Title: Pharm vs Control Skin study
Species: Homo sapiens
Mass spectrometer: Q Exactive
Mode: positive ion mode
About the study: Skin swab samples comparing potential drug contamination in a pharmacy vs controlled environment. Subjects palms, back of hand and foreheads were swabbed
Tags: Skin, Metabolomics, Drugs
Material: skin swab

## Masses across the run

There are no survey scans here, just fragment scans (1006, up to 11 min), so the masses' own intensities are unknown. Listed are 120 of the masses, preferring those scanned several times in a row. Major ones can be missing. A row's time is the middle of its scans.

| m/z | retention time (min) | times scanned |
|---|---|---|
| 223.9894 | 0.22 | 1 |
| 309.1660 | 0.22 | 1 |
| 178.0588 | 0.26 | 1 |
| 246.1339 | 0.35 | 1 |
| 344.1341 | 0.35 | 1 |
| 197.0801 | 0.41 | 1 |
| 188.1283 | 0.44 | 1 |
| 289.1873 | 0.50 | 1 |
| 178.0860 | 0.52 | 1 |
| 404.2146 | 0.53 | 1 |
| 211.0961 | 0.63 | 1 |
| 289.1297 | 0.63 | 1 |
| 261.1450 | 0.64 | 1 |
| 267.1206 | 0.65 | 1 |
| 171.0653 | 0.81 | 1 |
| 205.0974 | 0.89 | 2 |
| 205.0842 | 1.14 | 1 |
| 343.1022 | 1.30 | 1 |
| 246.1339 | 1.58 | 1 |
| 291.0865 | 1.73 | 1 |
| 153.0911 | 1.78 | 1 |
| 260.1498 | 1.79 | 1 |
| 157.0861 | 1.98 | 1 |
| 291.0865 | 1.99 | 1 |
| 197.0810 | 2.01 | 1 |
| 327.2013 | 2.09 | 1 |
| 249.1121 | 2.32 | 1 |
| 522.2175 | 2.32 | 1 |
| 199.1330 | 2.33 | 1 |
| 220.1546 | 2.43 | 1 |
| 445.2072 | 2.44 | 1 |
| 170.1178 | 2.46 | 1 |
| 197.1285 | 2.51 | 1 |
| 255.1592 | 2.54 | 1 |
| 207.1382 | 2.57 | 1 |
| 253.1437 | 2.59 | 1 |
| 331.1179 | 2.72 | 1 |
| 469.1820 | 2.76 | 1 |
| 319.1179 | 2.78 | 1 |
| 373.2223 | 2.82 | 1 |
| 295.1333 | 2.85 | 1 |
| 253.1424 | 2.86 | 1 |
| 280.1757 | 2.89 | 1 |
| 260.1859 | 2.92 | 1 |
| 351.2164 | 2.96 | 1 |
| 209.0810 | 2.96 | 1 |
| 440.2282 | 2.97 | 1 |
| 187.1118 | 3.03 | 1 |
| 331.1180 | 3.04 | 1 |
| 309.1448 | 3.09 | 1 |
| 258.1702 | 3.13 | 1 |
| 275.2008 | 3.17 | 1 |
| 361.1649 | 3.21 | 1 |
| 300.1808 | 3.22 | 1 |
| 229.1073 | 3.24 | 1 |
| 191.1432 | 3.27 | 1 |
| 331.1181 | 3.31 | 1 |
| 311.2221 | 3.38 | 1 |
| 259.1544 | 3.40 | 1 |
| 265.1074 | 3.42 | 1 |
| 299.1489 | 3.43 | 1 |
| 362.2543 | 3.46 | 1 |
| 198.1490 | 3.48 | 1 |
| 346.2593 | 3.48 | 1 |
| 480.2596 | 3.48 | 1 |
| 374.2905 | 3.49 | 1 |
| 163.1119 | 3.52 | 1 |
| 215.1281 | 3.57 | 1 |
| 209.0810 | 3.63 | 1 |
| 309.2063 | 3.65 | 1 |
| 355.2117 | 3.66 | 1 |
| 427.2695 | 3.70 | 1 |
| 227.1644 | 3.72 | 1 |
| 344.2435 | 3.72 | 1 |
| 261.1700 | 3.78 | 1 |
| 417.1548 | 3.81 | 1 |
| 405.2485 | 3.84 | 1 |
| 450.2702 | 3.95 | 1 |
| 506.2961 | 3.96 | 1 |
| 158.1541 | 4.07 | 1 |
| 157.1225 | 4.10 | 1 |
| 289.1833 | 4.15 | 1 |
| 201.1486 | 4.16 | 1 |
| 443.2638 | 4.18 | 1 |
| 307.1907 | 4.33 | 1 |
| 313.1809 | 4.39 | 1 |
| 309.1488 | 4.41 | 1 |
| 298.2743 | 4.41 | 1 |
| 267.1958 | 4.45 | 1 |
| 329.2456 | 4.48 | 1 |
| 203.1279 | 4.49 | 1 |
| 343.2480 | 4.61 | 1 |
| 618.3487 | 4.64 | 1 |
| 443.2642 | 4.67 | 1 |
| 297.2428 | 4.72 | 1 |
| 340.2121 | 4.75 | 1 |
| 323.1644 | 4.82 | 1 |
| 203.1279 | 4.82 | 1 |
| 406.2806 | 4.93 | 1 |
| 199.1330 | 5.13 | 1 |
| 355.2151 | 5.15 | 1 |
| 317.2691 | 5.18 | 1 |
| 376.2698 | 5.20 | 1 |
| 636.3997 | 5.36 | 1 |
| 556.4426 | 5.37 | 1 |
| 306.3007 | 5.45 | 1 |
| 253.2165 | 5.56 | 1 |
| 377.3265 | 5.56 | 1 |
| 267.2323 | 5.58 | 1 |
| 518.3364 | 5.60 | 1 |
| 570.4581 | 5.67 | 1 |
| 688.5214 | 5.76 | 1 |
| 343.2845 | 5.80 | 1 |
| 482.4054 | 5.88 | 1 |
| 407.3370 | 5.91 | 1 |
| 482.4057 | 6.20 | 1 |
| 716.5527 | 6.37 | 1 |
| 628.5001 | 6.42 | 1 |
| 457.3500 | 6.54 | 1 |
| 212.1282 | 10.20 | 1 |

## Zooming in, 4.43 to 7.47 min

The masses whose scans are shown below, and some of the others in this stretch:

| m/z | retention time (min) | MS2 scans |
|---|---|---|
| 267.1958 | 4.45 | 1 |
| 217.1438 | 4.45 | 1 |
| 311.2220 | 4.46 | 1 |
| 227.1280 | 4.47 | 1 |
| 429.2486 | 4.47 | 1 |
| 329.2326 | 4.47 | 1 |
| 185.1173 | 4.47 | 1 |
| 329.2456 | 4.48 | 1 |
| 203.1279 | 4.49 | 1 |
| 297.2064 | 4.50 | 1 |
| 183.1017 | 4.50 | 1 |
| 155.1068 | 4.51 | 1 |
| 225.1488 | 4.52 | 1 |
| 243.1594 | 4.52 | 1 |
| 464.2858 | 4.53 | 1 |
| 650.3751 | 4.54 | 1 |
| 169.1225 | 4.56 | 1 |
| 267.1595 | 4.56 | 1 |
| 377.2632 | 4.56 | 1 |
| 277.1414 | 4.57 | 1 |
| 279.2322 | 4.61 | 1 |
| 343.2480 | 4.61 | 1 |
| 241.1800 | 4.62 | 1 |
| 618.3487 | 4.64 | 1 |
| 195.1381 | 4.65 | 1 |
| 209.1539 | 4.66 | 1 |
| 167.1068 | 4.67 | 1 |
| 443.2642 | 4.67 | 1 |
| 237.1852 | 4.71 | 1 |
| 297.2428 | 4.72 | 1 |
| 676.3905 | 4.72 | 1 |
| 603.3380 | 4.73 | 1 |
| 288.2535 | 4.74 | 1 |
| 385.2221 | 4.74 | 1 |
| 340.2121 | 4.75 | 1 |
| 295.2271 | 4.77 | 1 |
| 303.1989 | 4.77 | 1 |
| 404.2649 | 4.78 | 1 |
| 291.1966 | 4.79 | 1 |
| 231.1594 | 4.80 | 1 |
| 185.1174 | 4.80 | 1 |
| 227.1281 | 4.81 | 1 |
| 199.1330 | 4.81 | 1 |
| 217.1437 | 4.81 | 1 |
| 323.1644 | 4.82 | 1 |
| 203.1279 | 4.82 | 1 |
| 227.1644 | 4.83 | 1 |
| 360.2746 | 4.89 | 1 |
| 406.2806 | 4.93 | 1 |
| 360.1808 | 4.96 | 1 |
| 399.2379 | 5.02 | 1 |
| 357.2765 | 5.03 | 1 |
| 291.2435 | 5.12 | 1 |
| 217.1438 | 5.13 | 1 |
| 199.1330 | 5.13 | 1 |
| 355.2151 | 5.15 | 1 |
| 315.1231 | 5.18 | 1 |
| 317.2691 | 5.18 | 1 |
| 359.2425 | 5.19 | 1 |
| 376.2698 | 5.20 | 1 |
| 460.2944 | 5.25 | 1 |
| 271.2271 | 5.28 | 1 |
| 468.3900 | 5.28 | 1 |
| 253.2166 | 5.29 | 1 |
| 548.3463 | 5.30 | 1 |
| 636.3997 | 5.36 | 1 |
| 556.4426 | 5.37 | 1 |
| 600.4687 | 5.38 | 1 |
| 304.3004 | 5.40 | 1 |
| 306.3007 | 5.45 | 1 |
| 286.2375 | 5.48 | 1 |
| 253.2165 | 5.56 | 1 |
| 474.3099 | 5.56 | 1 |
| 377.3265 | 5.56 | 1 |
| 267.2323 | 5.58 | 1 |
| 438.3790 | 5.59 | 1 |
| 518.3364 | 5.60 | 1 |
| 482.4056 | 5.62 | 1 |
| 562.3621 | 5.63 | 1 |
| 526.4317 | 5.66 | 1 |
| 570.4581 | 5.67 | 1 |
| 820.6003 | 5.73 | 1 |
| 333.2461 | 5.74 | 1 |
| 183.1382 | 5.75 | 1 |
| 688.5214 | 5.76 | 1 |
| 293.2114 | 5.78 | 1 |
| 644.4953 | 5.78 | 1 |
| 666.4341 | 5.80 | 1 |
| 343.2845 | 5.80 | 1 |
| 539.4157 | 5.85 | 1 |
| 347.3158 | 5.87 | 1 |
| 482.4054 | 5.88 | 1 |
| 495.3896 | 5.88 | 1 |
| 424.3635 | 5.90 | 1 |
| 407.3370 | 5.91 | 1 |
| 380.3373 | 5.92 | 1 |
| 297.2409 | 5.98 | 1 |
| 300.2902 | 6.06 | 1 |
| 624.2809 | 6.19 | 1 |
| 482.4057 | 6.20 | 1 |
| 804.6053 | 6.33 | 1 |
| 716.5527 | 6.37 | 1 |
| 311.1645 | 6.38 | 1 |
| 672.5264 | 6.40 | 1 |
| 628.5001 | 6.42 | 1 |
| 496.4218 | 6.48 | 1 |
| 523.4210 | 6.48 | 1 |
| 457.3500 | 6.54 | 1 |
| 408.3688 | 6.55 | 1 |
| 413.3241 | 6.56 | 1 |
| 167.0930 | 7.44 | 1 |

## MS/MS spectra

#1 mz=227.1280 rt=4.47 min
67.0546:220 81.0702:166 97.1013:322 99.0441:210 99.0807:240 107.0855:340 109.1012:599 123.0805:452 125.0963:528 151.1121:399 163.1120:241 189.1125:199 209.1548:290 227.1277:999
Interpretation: The ion is C12H19O4+. Confidence 1.00.
Annotated peaks: 67.0546: C5H7+ | 81.0702: C6H9+ | 97.1013: C7H13+ | 99.0441: C5H7O2+ | 99.0807: C6H11O+ | 107.0855: C8H11+ | 109.1012: C8H13+ | 125.0963: C8H13O+ | 151.1121: C10H15O+ (C2H4O3 lost) | 163.1120: C11H15O+ (CH2O2 + H2O lost) | 189.1125: C9H17O4+ (C3H2 lost) | 227.1277: C12H19O4+ (precursor)

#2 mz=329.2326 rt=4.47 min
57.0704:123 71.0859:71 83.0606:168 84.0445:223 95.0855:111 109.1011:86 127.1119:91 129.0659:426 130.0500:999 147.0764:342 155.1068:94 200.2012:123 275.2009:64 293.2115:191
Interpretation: The ion is C18H33O5+. This ion alone may not settle the call. Some main peaks are unassigned, so the spectrum may be mixed.

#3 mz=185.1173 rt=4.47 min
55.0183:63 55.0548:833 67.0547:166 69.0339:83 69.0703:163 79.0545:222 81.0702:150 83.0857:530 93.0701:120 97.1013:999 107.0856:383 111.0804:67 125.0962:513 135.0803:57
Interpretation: The ion is C10H17O3+. Confidence 1.00.
Annotated peaks: 55.0183: C3H3O+ | 55.0548: C4H7+ | 67.0547: C5H7+ | 69.0339: C4H5O+ | 69.0703: C5H9+ | 79.0545: C6H7+ | 81.0702: C6H9+ | 83.0857: C6H11+ | 93.0701: C7H9+ (C3H8O3 lost) | 97.1013: C7H13+ (C3H4O3 lost) | 107.0856: C8H11+ (C2H6O3 lost) | 111.0804: C7H11O+ (C3H6O2 lost) | 125.0962: C8H13O+ (C2H4O2 lost) | 135.0803: C9H11O+

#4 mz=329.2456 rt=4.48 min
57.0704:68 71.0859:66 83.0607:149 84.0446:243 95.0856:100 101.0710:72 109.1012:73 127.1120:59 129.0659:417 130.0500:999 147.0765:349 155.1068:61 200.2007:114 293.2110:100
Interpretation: By mass alone: 155.1068 C9H15O2+, 130.0500 C5H8NO3+, 129.0659 C5H9N2O2+, 127.1120 C8H15O+, 109.1012 C8H13+, 101.0710 C4H9N2O+, 95.0856 C7H11+, 84.0446 C4H6NO+, 83.0607 C4H7N2+, 71.0859 C5H11+, 57.0704 C4H9+. Possible markers: 84.0446 (glutamate or glutamine fragment). No confident formula. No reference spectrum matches.

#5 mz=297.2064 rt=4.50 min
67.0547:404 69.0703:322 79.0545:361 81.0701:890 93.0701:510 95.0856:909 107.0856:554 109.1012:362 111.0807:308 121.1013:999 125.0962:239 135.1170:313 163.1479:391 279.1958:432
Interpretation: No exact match. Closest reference: FA 18:3;O ([M+H]+ 295.2268), shifted by +1.9793 (+O -CH2). (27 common, 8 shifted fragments) That gives C17H28O4 ([M+H]+). The link is tentative.
Annotated peaks: 67.0547: C5H7+ | 69.0703: C5H9+ | 79.0545: C6H7+ | 81.0701: C6H9+ | 93.0701: C7H9+ | 95.0856: C7H11+ | 107.0856: C8H11+ | 109.1012: C8H13+ | 111.0807: C7H11O+ | 121.1013: C9H13+ | 125.0962: C8H13O+ | 135.1170: C10H15+ | 279.1958: C17H27O3+ (H2O lost)

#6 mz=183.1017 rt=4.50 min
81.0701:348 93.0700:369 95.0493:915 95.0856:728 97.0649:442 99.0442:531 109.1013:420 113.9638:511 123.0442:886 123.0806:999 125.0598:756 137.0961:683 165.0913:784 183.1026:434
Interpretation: The ion is C10H15O3+. Confidence 1.00.
Annotated peaks: 81.0701: C6H9+ | 93.0700: C7H9+ (C3H6O3 lost) | 95.0493: C6H7O+ (C4H8O2 lost) | 95.0856: C7H11+ (C3H4O3 lost) | 97.0649: C6H9O+ (C4H6O2 lost) | 99.0442: C5H7O2+ (C5H8O lost) | 109.1013: C8H13+ (C2H2O3 lost) | 123.0442: C7H7O2+ (C3H8O lost) | 125.0598: C7H9O2+ (C3H6O lost) | 137.0961: C9H13O+ (CH2O2 lost) | 165.0913: C10H13O2+ (H2O lost) | 183.1026: C10H15O3+ (precursor)

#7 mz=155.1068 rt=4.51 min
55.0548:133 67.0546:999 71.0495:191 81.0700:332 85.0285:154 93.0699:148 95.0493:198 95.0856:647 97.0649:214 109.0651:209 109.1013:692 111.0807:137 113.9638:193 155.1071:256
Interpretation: The ion is C9H15O2+. Confidence 1.00.
Annotated peaks: 55.0548: C4H7+ | 67.0546: C5H7+ (C4H8O2 lost) | 71.0495: C4H7O+ (C5H8O lost) | 81.0700: C6H9+ (C3H6O2 lost) | 85.0285: C4H5O2+ (C5H10 lost) | 93.0699: C7H9+ (C2H6O2 lost) | 95.0493: C6H7O+ (C3H8O lost) | 95.0856: C7H11+ (C2H4O2 lost) | 97.0649: C6H9O+ (C3H6O lost) | 109.0651: C7H9O+ (C2H6O lost) | 109.1013: C8H13+ (CH2O2 lost) | 111.0807: C7H11O+ (C2H4O lost) | 155.1071: C9H15O2+ (precursor)

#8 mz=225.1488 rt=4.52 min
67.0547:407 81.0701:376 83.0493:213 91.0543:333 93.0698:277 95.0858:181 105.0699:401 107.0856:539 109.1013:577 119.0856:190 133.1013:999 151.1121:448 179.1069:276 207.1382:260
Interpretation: Likely formula C13H20O3 ([M+H]+, ion C13H21O3+). Confidence 0.88.
Annotated peaks: 67.0547: C5H7+ | 81.0701: C6H9+ | 83.0493: C5H7O+ | 91.0543: C7H7+ | 93.0698: C7H9+ | 95.0858: C7H11+ | 105.0699: C8H9+ | 107.0856: C8H11+ | 109.1013: C8H13+ | 119.0856: C9H11+ | 133.1013: C10H13+ (C3H8O3 lost) | 151.1121: C10H15O+ (C3H6O2 lost) | 179.1069: C11H15O2+ (C2H6O lost) | 207.1382: C13H19O2+ (H2O lost)

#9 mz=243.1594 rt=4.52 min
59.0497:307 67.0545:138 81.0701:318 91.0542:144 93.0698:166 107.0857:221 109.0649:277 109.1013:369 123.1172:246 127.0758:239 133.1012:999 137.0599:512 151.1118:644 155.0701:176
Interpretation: Likely formula C13H22O4 ([M+H]+, ion C13H23O4+). Confidence 0.92.
Annotated peaks: 59.0497: C3H7O+ | 67.0545: C5H7+ | 81.0701: C6H9+ | 91.0542: C7H7+ | 93.0698: C7H9+ | 107.0857: C8H11+ | 109.0649: C7H9O+ | 109.1013: C8H13+ | 123.1172: C9H15+ | 127.0758: C7H11O2+ | 133.1012: C10H13+ | 151.1118: C10H15O+ (C3H8O3 lost) | 155.0701: C8H11O3+ (C5H12O lost)

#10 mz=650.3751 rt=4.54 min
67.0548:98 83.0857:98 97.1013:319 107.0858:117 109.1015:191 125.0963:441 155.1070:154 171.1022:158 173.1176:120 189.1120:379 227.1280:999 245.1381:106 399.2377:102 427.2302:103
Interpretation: Ion formula probably C31H56NO13+.
Annotated peaks: 67.0548: C5H7+ | 83.0857: C6H11+ | 97.1013: C7H13+ | 107.0858: C8H11+ | 109.1015: C8H13+ | 125.0963: C8H13O+ | 155.1070: C9H15O2+ | 171.1022: C9H15O3+ | 173.1176: C9H17O3+ | 189.1120: C9H17O4+ | 227.1280: C12H19O4+ | 245.1381: C12H21O5+ | 399.2377: C21H35O7+

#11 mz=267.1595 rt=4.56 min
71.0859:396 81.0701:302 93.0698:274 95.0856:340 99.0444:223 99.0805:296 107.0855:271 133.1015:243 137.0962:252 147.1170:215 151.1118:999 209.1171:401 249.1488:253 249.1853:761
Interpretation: The ion is C15H23O4+. Confidence 0.99.
Annotated peaks: 71.0859: C5H11+ | 81.0701: C6H9+ | 93.0698: C7H9+ | 95.0856: C7H11+ | 99.0444: C5H7O2+ | 99.0805: C6H11O+ | 107.0855: C8H11+ | 133.1015: C10H13+ | 137.0962: C9H13O+ | 147.1170: C11H15+ | 151.1118: C10H15O+ | 209.1171: C12H17O3+ (C3H6O lost) | 249.1488: C15H21O3+ (H2O lost)

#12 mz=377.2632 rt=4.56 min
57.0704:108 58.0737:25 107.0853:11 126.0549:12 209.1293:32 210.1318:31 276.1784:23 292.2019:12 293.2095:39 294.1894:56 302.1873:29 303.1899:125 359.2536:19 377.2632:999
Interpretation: The ion is C21H34N3O3+. The selected precursor is its M+1 isotope peak.

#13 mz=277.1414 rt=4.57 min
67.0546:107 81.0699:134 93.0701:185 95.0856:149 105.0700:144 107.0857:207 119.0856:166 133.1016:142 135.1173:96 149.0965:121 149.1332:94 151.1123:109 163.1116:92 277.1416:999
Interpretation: Likely formula C14H22O4 ([M+Na]+, ion C14H22NaO4+). A better scan would help confirm this. Confidence 0.84.
Annotated peaks: 67.0546: C5H7+ | 81.0699: C6H9+ | 93.0701: C7H9+ | 95.0856: C7H11+ | 105.0700: C8H9+ | 107.0857: C8H11+ | 119.0856: C9H11+ | 133.1016: C10H13+ | 135.1173: C10H15+ | 149.0965: C10H13O+ | 149.1332: C11H17+ | 151.1123: C10H15O+ | 163.1116: C11H15O+ | 277.1416: C14H22NaO4+ (precursor)

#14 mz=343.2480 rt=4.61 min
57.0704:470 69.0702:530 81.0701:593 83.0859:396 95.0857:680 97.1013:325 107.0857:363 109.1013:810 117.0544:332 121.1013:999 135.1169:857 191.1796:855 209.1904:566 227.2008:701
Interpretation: Ion formula probably C19H35O5+.
Annotated peaks: 57.0704: C4H9+ | 69.0702: C5H9+ | 81.0701: C6H9+ | 83.0859: C6H11+ | 95.0857: C7H11+ | 97.1013: C7H13+ | 107.0857: C8H11+ | 109.1013: C8H13+ | 117.0544: C5H9O3+ | 121.1013: C9H13+ | 135.1169: C10H15+ | 191.1796: C14H23+ | 209.1904: C14H25O+ | 227.2008: C14H27O2+

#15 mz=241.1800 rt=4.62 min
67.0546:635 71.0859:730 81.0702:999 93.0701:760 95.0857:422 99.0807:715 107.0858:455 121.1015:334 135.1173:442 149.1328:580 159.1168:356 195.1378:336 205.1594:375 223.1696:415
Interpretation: A weak lead: FA 14:2;O, C14H24O3, [M+H]+. Confidence 0.54.
Annotated peaks: 67.0546: C5H7+ | 71.0859: C5H11+ | 81.0702: C6H9+ | 93.0701: C7H9+ | 95.0857: C7H11+ | 99.0807: C6H11O+ | 107.0858: C8H11+ | 121.1015: C9H13+ | 135.1173: C10H15+ | 149.1328: C11H17+ (C3H8O3 lost) | 159.1168: C12H15+ | 195.1378: C12H19O2+ (C2H6O lost) | 205.1594: C14H21O+ (2 H2O lost) | 223.1696: C14H23O2+ (H2O lost)

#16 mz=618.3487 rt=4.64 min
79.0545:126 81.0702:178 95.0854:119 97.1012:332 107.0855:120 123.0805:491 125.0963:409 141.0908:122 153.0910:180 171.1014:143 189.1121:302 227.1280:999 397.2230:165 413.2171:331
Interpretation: Ion formula probably C30H52NO12+. This ion alone may not settle the call. Confidence 0.79.
Annotated peaks: 79.0545: C6H7+ | 81.0702: C6H9+ | 95.0854: C7H11+ | 97.1012: C7H13+ | 107.0855: C8H11+ | 125.0963: C8H13O+ | 141.0908: C8H13O2+ | 153.0910: C9H13O2+ | 171.1014: C9H15O3+ | 189.1121: C9H17O4+ | 227.1280: C12H19O4+ | 397.2230: C21H33O7+ | 413.2171: C21H33O8+

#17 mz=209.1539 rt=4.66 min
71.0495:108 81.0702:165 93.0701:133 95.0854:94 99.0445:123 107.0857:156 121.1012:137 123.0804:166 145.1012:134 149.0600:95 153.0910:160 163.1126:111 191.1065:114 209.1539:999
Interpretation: The ion is C13H21O2+. Confidence 1.00.
Annotated peaks: 71.0495: C4H7O+ | 81.0702: C6H9+ | 93.0701: C7H9+ | 95.0854: C7H11+ | 99.0445: C5H7O2+ | 107.0857: C8H11+ | 121.1012: C9H13+ (C4H8O2 lost) | 145.1012: C11H13+ | 153.0910: C9H13O2+ (C4H8 lost) | 163.1126: C11H15O+ (C2H6O lost) | 209.1539: C13H21O2+ (precursor)

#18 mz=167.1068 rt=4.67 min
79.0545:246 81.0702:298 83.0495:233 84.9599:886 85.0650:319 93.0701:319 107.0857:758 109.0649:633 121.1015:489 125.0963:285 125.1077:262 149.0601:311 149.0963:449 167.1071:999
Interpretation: The ion is C10H15O2+. Confidence 1.00.
Annotated peaks: 79.0545: C6H7+ (C4H8O2 lost) | 81.0702: C6H9+ (C4H6O2 lost) | 83.0495: C5H7O+ (C5H8O lost) | 85.0650: C5H9O+ (C5H6O lost) | 93.0701: C7H9+ (C3H6O2 lost) | 107.0857: C8H11+ (C2H4O2 lost) | 109.0649: C7H9O+ (C3H6O lost) | 121.1015: C9H13+ (CH2O2 lost) | 125.0963: C8H13O+ (C2H2O lost) | 149.0963: C10H13O+ (H2O lost) | 167.1071: C10H15O2+ (precursor)

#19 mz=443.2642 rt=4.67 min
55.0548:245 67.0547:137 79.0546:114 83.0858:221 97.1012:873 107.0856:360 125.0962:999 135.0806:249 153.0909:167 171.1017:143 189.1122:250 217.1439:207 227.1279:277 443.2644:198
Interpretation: Ion formula probably C23H39O8+. Confidence 0.78.
Annotated peaks: 55.0548: C4H7+ | 67.0547: C5H7+ | 79.0546: C6H7+ | 83.0858: C6H11+ | 97.1012: C7H13+ | 107.0856: C8H11+ | 125.0962: C8H13O+ | 135.0806: C9H11O+ | 153.0909: C9H13O2+ | 171.1017: C9H15O3+ | 189.1122: C9H17O4+ | 217.1439: C11H21O4+ | 227.1279: C12H19O4+ | 443.2644: C23H39O8+ (precursor)

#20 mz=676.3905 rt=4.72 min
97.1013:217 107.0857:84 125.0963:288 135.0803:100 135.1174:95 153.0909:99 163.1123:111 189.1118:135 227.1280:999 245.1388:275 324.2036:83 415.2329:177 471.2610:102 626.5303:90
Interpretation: Likely formula C33H54O13 ([M+NH4]+, ion C33H58NO13+). Confidence 0.81.
Annotated peaks: 97.1013: C7H13+ | 107.0857: C8H11+ | 125.0963: C8H13O+ | 135.0803: C9H11O+ | 135.1174: C10H15+ | 153.0909: C9H13O2+ | 163.1123: C11H15O+ | 189.1118: C9H17O4+ | 227.1280: C12H19O4+ | 245.1388: C12H21O5+ | 415.2329: C21H35O8+

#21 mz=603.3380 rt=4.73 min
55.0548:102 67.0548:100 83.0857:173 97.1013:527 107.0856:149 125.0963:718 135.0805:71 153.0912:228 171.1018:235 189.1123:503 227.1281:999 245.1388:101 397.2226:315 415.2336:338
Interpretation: Ion formula probably C30H51O12+.
Annotated peaks: 55.0548: C4H7+ | 67.0548: C5H7+ | 83.0857: C6H11+ | 97.1013: C7H13+ | 107.0856: C8H11+ | 125.0963: C8H13O+ | 135.0805: C9H11O+ | 153.0912: C9H13O2+ | 171.1018: C9H15O3+ | 189.1123: C9H17O4+ | 227.1281: C12H19O4+ | 245.1388: C12H21O5+ | 397.2226: C21H33O7+ | 415.2336: C21H35O8+

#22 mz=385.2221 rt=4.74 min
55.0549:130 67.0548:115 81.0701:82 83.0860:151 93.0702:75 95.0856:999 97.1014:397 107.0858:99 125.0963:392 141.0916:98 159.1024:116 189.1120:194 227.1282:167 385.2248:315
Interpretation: Tentative formulas, best first: C20H33O7+, score 0.79. If C20H33O7+: peaks explained: 227.1282 C12H19O4+, 189.1120 C9H17O4+, 159.1024 C8H15O3+, 141.0916 C8H13O2+, 125.0963 C8H13O+, 107.0858 C8H11+, 97.1014 C7H13+, 95.0856 C7H11+, 93.0702 C7H9+, 83.0860 C6H11+, 81.0701 C6H9+, 67.0548 C5H7+, 55.0549 C4H7+. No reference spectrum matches.

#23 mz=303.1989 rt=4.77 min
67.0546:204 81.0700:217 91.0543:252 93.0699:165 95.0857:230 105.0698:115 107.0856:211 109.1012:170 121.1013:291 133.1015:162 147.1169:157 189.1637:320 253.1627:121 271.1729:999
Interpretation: Precursor loses CH4O to 271.1729. Tentative formulas, best first: C16H31O3S+, score 0.88. If C16H31O3S+: fragments: 271.1729 C15H27O2S+, 253.1627 C15H25OS+, 189.1637 C14H21+, 147.1169 C11H15+, 133.1015 C10H13+, 121.1013 C9H13+, 109.1012 C8H13+, 107.0856 C8H11+, 105.0698 C8H9+, 95.0857 C7H11+, 93.0699 C7H9+, 91.0543 C7H7+, 81.0700 C6H9+, 67.0546 C5H7+. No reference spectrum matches.

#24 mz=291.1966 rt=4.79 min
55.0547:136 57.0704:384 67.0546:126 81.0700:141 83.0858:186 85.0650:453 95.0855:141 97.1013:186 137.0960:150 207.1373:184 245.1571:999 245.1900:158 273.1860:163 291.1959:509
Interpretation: Ion formula probably C18H27O3+. Confidence 0.80.
Annotated peaks: 55.0547: C4H7+ | 57.0704: C4H9+ | 67.0546: C5H7+ | 81.0700: C6H9+ | 83.0858: C6H11+ | 85.0650: C5H9O+ | 95.0855: C7H11+ | 97.1013: C7H13+ | 137.0960: C9H13O+ | 207.1373: C13H19O2+ (C5H8O lost) | 245.1900: C17H25O+ (CH2O2 lost) | 273.1860: C18H25O2+ (H2O lost) | 291.1959: C18H27O3+ (precursor)

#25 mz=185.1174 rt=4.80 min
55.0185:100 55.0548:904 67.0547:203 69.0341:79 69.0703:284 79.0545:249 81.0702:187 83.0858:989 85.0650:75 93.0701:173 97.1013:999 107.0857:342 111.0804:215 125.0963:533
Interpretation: The ion is C10H17O3+. Confidence 1.00.
Annotated peaks: 55.0185: C3H3O+ | 55.0548: C4H7+ | 67.0547: C5H7+ | 69.0341: C4H5O+ | 69.0703: C5H9+ | 79.0545: C6H7+ | 81.0702: C6H9+ | 83.0858: C6H11+ | 85.0650: C5H9O+ | 93.0701: C7H9+ (C3H8O3 lost) | 97.1013: C7H13+ (C3H4O3 lost) | 107.0857: C8H11+ (C2H6O3 lost) | 111.0804: C7H11O+ (C3H6O2 lost) | 125.0963: C8H13O+ (C2H4O2 lost)
Candidates for C10H18O4 [M+H-H2O]+, with the chance of each: 22% COC(=O)CCCCCCCC(=O)O | 4% Sebacic acid, O=C(O)CCCCCCCCC(=O)O | 74% not listed

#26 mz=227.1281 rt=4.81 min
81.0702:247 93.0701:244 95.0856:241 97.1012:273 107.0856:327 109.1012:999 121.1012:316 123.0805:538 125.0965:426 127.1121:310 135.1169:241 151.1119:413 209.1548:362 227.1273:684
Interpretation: The ion is C12H19O4+. Confidence 1.00.
Annotated peaks: 81.0702: C6H9+ | 93.0701: C7H9+ | 95.0856: C7H11+ | 97.1012: C7H13+ | 107.0856: C8H11+ | 109.1012: C8H13+ | 121.1012: C9H13+ | 125.0965: C8H13O+ | 127.1121: C8H15O+ | 135.1169: C10H15+ (C2H4O4 lost) | 151.1119: C10H15O+ (C2H4O3 lost) | 227.1273: C12H19O4+ (precursor)

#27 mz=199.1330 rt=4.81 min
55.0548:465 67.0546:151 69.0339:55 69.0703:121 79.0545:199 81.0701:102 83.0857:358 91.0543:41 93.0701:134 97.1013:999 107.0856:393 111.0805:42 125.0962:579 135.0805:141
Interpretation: The ion is C11H19O3+. Confidence 1.00.
Annotated peaks: 55.0548: C4H7+ | 67.0546: C5H7+ | 69.0339: C4H5O+ | 69.0703: C5H9+ | 79.0545: C6H7+ | 81.0701: C6H9+ | 83.0857: C6H11+ | 91.0543: C7H7+ | 93.0701: C7H9+ | 97.1013: C7H13+ | 107.0856: C8H11+ (C3H8O3 lost) | 111.0805: C7H11O+ (C4H8O2 lost) | 125.0962: C8H13O+ (C3H6O2 lost) | 135.0805: C9H11O+
Candidates for C11H20O4 [M+H-H2O]+, with the chance of each: 28% azelaic acid monoethyl ester, CCOC(=O)CCCCCCCC(=O)O | 72% not listed

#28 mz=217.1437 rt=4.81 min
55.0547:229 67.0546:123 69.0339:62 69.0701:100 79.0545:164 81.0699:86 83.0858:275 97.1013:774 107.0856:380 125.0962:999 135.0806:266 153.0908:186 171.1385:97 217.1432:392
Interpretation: The ion is C11H21O4+. Confidence 1.00.
Annotated peaks: 55.0547: C4H7+ | 67.0546: C5H7+ | 69.0339: C4H5O+ | 69.0701: C5H9+ | 79.0545: C6H7+ | 81.0699: C6H9+ | 83.0858: C6H11+ | 97.1013: C7H13+ | 107.0856: C8H11+ | 125.0962: C8H13O+ (C3H8O3 lost) | 135.0806: C9H11O+ | 153.0908: C9H13O2+ | 171.1385: C10H19O2+ (CH2O2 lost) | 217.1432: C11H21O4+ (precursor)

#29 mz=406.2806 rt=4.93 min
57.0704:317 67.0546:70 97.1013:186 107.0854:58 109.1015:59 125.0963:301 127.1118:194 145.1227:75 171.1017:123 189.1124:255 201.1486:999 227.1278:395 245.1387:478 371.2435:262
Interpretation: Ion formula probably C20H40NO7+.
Annotated peaks: 57.0704: C4H9+ | 67.0546: C5H7+ | 97.1013: C7H13+ | 107.0854: C8H11+ | 109.1015: C8H13+ | 125.0963: C8H13O+ | 127.1118: C8H15O+ | 145.1227: C8H17O2+ | 171.1017: C9H15O3+ | 189.1124: C9H17O4+ | 201.1486: C11H21O3+ | 245.1387: C12H21O5+ | 371.2435: C20H35O6+ (H2O + NH3 lost)

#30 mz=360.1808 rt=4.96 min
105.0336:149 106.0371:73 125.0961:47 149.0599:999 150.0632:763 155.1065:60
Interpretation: Ion formula probably C20H26NO5+. Confidence 0.53.
Annotated peaks: 105.0336: C7H5O+ | 125.0961: C8H13O+ | 149.0599: C9H9O2+ | 155.1065: C9H15O2+

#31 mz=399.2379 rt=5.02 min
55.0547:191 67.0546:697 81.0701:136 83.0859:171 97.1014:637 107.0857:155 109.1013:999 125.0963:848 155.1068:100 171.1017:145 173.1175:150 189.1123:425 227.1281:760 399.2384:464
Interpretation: The ion is C21H35O7+. A better scan would help confirm this. Confidence 0.92.
Annotated peaks: 55.0547: C4H7+ | 67.0546: C5H7+ | 81.0701: C6H9+ | 83.0859: C6H11+ | 97.1014: C7H13+ | 107.0857: C8H11+ | 109.1013: C8H13+ | 125.0963: C8H13O+ | 155.1068: C9H15O2+ | 171.1017: C9H15O3+ | 173.1175: C9H17O3+ | 189.1123: C9H17O4+ | 227.1281: C12H19O4+ | 399.2384: C21H35O7+ (precursor)

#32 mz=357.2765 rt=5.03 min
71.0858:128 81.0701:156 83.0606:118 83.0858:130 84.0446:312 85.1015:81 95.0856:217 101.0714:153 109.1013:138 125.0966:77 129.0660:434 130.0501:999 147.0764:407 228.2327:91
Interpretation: Tentatively Gln-C14:0, CCCCCCCCCCCCCC(=O)NC(CCC(N)=O)C(=O)O or a related isomer (C19H36N2O4, [M+H]+). Confidence 0.65. Class: Carboxylic acids and derivatives.
Annotated peaks: 71.0858: C5H11+ | 81.0701: C6H9+ | 83.0606: C4H7N2+ | 83.0858: C6H11+ | 84.0446: C4H6NO+ | 85.1015: C6H13+ | 95.0856: C7H11+ | 101.0714: C4H9N2O+ | 109.1013: C8H13+ | 125.0966: C8H13O+ | 129.0660: C5H9N2O2+ | 130.0501: C5H8NO3+ | 147.0764: C5H11N2O3+ | 228.2327: C14H30NO+

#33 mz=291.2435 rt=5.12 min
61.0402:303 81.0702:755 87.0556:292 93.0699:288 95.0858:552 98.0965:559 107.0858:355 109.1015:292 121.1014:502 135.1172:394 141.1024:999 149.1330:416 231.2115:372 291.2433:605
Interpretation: Ion formula probably C18H31N2O+. Confidence 0.89.
Annotated peaks: 81.0702: C6H9+ | 87.0556: C3H7N2O+ | 93.0699: C7H9+ | 95.0858: C7H11+ | 98.0965: C6H12N+ | 107.0858: C8H11+ | 109.1015: C8H13+ | 121.1014: C9H13+ | 135.1172: C10H15+ | 141.1024: C7H13N2O+ | 149.1330: C11H17+ | 231.2115: C17H27+ (CH4N2O lost) | 291.2433: C18H31N2O+ (precursor)

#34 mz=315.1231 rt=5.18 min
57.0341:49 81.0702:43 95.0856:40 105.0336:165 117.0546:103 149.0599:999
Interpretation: Likely Diethylene glycol dibenzoate, O=C(OCCOCCOC(=O)c1ccccc1)c1ccccc1 (C18H18O5, [M+H]+). Confidence 0.82.
Annotated peaks: 57.0341: C3H5O+ | 81.0702: C6H9+ | 95.0856: C7H11+ | 105.0336: C7H5O+ benzoyl | 117.0546: C5H9O3+ | 149.0599: C9H9O2+
Candidates for C18H18O5 [M+H]+, with the chance of each: 82% Diethylene glycol dibenzoate, O=C(OCCOCCOC(=O)c1ccccc1)c1ccccc1 | 18% not listed

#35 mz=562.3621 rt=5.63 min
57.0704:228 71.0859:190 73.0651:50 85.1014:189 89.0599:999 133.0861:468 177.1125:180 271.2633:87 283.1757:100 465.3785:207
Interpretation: Likely formula C25H52O10S ([M+NH4]+, ion C25H56NO10S+). Confidence 0.89. Class: Organic sulfuric acids and derivatives.
Annotated peaks: 57.0704: C4H9+ | 71.0859: C5H11+ | 73.0651: C4H9O+ | 85.1014: C6H13+ | 89.0599: C4H9O2+ | 133.0861: C6H13O3+ | 177.1125: C8H17O4+ | 271.2633: C17H35O2+ | 283.1757: C12H27O7+ | 465.3785: C25H53O7+ (H3NO3S lost)
Candidates for C25H52O10S [M+NH4]+, with the chance of each: 47% CCCCCCCCCCCCCOCCOCCOCCOCCOCCOCCOS(=O)(=O)O | 53% not listed

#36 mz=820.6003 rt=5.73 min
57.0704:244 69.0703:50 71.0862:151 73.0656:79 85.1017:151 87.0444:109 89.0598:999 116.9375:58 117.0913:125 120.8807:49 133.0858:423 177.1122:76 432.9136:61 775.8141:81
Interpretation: Likely formula C40H82O15 ([M+NH4]+, ion C40H86NO15+). Confidence 0.86.
Annotated peaks: 57.0704: C4H9+ | 69.0703: C5H9+ | 71.0862: C5H11+ | 73.0656: C4H9O+ | 85.1017: C6H13+ | 87.0444: C4H7O2+ | 89.0598: C4H9O2+ | 117.0913: C6H13O2+ | 133.0858: C6H13O3+ | 177.1122: C8H17O4+

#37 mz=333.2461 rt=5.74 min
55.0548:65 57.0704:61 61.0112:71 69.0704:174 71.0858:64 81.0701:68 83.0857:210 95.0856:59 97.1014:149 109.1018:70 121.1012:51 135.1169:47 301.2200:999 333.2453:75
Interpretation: Precursor loses CH4O to 301.2200. Tentative formulas, best first: C18H37O3S+, score 0.63. Top candidate: [M+H]+ of C18H36O3S. If C18H37O3S+: assigned product ions: 301.2200 C17H33O2S+, 135.1169 C10H15+, 121.1012 C9H13+, 109.1018 C8H13+, 97.1014 C7H13+, 95.0856 C7H11+, 83.0857 C6H11+, 81.0701 C6H9+, 71.0858 C5H11+, 69.0704 C5H9+, 61.0112 C2H5S+, 57.0704 C4H9+, 55.0548 C4H7+. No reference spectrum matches.

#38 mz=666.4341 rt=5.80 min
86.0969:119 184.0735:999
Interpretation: Ion formula probably C33H65NO10P+. Confidence 0.77. Class: Glycerophospholipids.
Annotated peaks: 86.0969: C5H12N+ | 184.0735: C5H15NO4P+

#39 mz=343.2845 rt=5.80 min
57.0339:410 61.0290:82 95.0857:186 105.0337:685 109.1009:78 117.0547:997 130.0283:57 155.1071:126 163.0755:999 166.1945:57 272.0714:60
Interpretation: Ion formula probably C20H39O4+. Confidence 0.64.
Annotated peaks: 57.0339: C3H5O+ | 61.0290: C2H5O2+ | 95.0857: C7H11+ | 105.0337: C7H5O+ | 109.1009: C8H13+ | 117.0547: C5H9O3+ | 155.1071: C9H15O2+

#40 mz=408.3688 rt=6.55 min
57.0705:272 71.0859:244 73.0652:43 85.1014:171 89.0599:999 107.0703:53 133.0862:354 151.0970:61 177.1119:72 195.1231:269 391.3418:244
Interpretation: Tentatively 2-[2-[2-(2-tetradecoxyethoxy)ethoxy]ethoxy]ethanol, CCCCCCCCCCCCCCOCCOCCOCCOCCO or a related isomer (C22H46O5, [M+NH4]+). Confidence 0.69. Class: Organooxygen compounds.
Annotated peaks: 57.0705: C4H9+ | 71.0859: C5H11+ | 73.0652: C4H9O+ | 85.1014: C6H13+ | 107.0703: C4H11O3+ | 151.0970: C6H15O4+ | 195.1231: C8H19O5+ | 391.3418: C22H47O5+ (NH3 lost)

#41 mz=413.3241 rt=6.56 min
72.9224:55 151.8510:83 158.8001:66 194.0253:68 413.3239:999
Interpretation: Elutes with scan 40, and together they fit one molecule, C22H46O5, as [M+NH4]+ there and [M+Na]+ here. So this ion is probably C22H46NaO5+.

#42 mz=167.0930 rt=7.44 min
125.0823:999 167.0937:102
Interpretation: Likely formula C7H10N4O ([M+H]+, ion C7H11N4O+). A better scan would help confirm this. Confidence 0.89.
Annotated peaks: 125.0823: C5H9N4+ (C2H2O lost) | 167.0937: C7H11N4O+ (precursor)
Candidates for C7H10N4O [M+H]+, with the chance of each: 11% CC(=O)Nc1ncc(C)c(N)n1 (in silico) | 7% CC(=O)Nc1nnc(C)c(C)n1 (in silico) | 82% not listed

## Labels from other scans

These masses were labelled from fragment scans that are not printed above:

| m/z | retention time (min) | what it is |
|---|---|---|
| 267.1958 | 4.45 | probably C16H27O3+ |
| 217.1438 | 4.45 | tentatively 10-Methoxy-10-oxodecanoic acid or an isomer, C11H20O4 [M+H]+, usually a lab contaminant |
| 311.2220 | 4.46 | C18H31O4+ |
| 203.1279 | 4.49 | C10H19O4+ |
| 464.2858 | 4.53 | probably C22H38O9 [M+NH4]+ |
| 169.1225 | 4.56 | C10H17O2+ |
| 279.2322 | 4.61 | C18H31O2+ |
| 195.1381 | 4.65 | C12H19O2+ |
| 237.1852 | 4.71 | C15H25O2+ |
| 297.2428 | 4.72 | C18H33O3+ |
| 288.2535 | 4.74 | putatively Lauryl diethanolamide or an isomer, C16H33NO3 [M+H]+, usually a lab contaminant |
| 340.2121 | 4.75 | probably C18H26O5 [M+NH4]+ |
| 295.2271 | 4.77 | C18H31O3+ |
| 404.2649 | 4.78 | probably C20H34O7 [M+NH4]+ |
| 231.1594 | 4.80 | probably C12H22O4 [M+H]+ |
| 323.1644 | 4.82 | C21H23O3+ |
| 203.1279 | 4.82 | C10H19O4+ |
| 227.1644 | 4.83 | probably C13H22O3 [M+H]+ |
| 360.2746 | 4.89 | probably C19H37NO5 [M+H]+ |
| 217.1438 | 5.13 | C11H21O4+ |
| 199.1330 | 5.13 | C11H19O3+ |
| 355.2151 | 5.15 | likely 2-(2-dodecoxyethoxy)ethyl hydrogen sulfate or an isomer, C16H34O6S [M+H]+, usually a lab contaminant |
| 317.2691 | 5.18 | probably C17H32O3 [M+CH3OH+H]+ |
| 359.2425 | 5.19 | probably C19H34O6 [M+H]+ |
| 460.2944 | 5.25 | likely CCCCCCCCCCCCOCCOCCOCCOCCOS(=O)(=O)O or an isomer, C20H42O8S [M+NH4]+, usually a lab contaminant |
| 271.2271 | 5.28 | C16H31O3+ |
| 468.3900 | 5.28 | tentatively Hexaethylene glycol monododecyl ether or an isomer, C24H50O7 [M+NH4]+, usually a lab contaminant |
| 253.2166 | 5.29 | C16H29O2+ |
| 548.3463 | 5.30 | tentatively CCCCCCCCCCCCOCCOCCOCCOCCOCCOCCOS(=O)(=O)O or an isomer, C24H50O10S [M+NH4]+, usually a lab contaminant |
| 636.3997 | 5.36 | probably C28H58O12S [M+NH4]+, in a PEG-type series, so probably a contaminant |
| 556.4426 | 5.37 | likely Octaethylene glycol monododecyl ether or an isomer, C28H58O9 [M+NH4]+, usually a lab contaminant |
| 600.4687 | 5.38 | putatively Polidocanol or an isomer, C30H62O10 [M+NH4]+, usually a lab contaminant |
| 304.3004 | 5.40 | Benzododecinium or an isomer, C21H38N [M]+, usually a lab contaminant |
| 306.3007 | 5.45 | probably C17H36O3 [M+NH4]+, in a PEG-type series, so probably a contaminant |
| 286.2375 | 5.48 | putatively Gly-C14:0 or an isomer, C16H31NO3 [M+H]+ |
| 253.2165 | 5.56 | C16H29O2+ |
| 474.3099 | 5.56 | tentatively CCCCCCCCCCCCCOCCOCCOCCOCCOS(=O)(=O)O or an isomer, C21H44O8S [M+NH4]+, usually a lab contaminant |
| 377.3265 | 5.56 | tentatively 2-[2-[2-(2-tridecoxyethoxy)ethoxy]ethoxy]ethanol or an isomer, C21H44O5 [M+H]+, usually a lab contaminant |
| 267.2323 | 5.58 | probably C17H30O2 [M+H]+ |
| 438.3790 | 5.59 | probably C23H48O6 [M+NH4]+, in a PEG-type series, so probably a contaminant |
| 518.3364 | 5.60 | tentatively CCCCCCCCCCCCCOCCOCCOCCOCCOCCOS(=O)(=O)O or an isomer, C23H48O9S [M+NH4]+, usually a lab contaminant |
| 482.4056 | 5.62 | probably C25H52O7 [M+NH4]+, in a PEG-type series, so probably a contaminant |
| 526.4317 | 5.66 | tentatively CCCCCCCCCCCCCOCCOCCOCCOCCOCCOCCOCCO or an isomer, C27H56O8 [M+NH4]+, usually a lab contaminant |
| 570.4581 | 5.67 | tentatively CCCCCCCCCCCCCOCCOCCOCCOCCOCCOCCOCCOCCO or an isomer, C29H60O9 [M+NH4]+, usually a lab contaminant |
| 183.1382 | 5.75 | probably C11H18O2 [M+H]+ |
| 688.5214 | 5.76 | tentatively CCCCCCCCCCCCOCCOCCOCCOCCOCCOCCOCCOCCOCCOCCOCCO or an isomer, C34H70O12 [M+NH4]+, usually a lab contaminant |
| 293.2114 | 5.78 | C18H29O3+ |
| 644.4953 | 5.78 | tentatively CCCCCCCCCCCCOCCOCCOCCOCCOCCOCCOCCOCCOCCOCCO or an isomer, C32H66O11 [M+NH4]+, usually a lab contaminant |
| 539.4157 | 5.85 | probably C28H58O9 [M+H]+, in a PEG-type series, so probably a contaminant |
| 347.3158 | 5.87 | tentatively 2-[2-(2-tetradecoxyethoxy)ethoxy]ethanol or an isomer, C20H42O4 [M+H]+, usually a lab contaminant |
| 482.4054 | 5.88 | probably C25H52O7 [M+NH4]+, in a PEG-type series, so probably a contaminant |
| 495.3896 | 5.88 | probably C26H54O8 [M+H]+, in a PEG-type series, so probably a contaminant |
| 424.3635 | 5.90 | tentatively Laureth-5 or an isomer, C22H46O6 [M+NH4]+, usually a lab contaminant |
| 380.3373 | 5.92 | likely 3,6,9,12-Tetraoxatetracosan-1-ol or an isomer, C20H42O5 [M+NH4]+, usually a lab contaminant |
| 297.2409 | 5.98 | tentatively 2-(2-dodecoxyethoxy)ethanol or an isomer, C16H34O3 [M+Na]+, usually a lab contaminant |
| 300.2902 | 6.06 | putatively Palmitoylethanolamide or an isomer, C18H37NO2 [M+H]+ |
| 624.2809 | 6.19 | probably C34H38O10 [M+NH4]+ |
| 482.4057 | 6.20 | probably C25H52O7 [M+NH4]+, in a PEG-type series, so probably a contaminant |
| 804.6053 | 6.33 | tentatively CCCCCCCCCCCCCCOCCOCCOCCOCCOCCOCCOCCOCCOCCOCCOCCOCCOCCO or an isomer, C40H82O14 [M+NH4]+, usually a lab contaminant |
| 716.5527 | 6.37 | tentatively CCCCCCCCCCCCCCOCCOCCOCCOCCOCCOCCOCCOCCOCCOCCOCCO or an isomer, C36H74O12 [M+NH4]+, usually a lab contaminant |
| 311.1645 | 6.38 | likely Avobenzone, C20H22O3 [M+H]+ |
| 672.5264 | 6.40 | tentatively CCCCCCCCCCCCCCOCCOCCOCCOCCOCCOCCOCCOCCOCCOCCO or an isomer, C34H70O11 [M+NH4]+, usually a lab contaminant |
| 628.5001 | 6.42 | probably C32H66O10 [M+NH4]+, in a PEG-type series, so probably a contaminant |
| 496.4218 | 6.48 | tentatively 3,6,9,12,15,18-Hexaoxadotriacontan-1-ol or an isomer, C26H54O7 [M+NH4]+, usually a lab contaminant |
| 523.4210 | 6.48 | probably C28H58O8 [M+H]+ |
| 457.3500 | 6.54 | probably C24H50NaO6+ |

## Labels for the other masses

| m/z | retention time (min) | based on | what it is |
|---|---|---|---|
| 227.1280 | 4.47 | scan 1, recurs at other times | C12H19O4+ (perhaps background, or a peak's tail) |
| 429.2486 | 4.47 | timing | probably [M+H-H2O]+ of the molecule that gives 464.2858 (C22H38O9) |
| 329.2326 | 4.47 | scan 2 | probably C18H33O5+ (the spectrum may be mixed) |
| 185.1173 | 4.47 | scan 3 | C10H17O3+ |
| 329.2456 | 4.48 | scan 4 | unknown |
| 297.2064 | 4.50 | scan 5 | probably C17H28O4 [M+H]+ |
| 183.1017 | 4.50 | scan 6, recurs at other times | C10H15O3+ (perhaps background, or a peak's tail) |
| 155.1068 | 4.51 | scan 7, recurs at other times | C9H15O2+ (perhaps background, or a peak's tail) |
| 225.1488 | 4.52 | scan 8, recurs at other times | probably C13H20O3 [M+H]+ (perhaps background, or a peak's tail) |
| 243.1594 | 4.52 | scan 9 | probably C13H22O4 [M+H]+ |
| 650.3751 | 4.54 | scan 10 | tentatively C31H56NO13+ |
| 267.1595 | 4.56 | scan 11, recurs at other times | C15H23O4+ (perhaps background, or a peak's tail) |
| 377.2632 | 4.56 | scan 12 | perhaps an isotope peak of C21H34N3O3+ |
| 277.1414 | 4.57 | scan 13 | probably C14H22O4 [M+Na]+ |
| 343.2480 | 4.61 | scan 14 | tentatively C19H35O5+ |
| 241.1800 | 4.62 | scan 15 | tentatively FA 14:2;O, C14H24O3 [M+H]+ |
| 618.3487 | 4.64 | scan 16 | tentatively C30H52NO12+ |
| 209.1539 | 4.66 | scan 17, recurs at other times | C13H21O2+ (perhaps background, or a peak's tail) |
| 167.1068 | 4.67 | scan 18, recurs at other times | C10H15O2+ (perhaps background, or a peak's tail) |
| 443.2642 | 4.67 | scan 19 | tentatively C23H39O8+ |
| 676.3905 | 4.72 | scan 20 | probably C33H54O13 [M+NH4]+ |
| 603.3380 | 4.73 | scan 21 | tentatively C30H51O12+ |
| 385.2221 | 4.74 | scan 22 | unknown |
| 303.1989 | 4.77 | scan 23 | unknown |
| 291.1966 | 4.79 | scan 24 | tentatively C18H27O3+ |
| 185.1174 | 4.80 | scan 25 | C10H17O3+ |
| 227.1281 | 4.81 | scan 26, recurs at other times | C12H19O4+ (perhaps background, or a peak's tail) |
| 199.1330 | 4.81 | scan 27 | C11H19O3+ |
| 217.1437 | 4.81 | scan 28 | C11H21O4+ |
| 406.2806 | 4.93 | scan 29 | tentatively C20H40NO7+ |
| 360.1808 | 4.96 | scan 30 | tentatively C20H26NO5+ |
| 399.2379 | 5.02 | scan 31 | probably C21H35O7+ |
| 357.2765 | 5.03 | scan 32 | tentatively Gln-C14:0 or an isomer, C19H36N2O4 [M+H]+ |
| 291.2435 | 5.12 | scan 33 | tentatively C18H31N2O+ |
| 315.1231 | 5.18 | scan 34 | likely Diethylene glycol dibenzoate, C18H18O5 [M+H]+, usually a lab contaminant |
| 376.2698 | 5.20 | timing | probably [M+NH4]+ of the molecule that gives 359.2425 (C19H34O6) |
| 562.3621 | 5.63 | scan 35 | probably C25H52O10S [M+NH4]+ |
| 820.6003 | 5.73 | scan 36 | probably C40H82O15 [M+NH4]+ |
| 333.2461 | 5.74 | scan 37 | unknown |
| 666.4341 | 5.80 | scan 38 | tentatively C33H65NO10P+ |
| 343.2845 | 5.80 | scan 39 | tentatively C20H39O4+ |
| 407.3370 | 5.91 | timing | probably [M+H]+ of the molecule that gives 424.3635 (tentatively Laureth-5 or an isomer), usually a lab contaminant |
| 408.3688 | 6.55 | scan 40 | tentatively 2-[2-[2-(2-tetradecoxyethoxy)ethoxy]ethoxy]ethanol or an isomer, C22H46O5 [M+NH4]+, usually a lab contaminant |
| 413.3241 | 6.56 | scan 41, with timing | probably [M+Na]+ of the molecule that gives 408.3688 (C22H46O5), usually a lab contaminant |
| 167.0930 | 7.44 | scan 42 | probably C7H10N4O [M+H]+ |

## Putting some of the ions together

- At 4.53 min, 2 masses probably come from one molecule, C22H38O9: 464.2858 [M+NH4]+ and 429.2486 [M+H-H2O]+.
- At 5.19 min, 2 masses probably come from one molecule, C19H34O6: 359.2425 [M+H]+ and 376.2698 [M+NH4]+.
- At 5.90 min, 2 masses probably come from one molecule, tentatively Laureth-5 or an isomer (C22H46O6), usually a lab contaminant: 424.3635 [M+NH4]+ and 407.3370 [M+H]+.
- At 6.55 min, 2 masses probably come from one molecule, tentatively 2-[2-[2-(2-tetradecoxyethoxy)ethoxy]ethoxy]ethanol or an isomer (C22H46O5), usually a lab contaminant: 408.3688 [M+NH4]+ and 413.3241 [M+Na]+.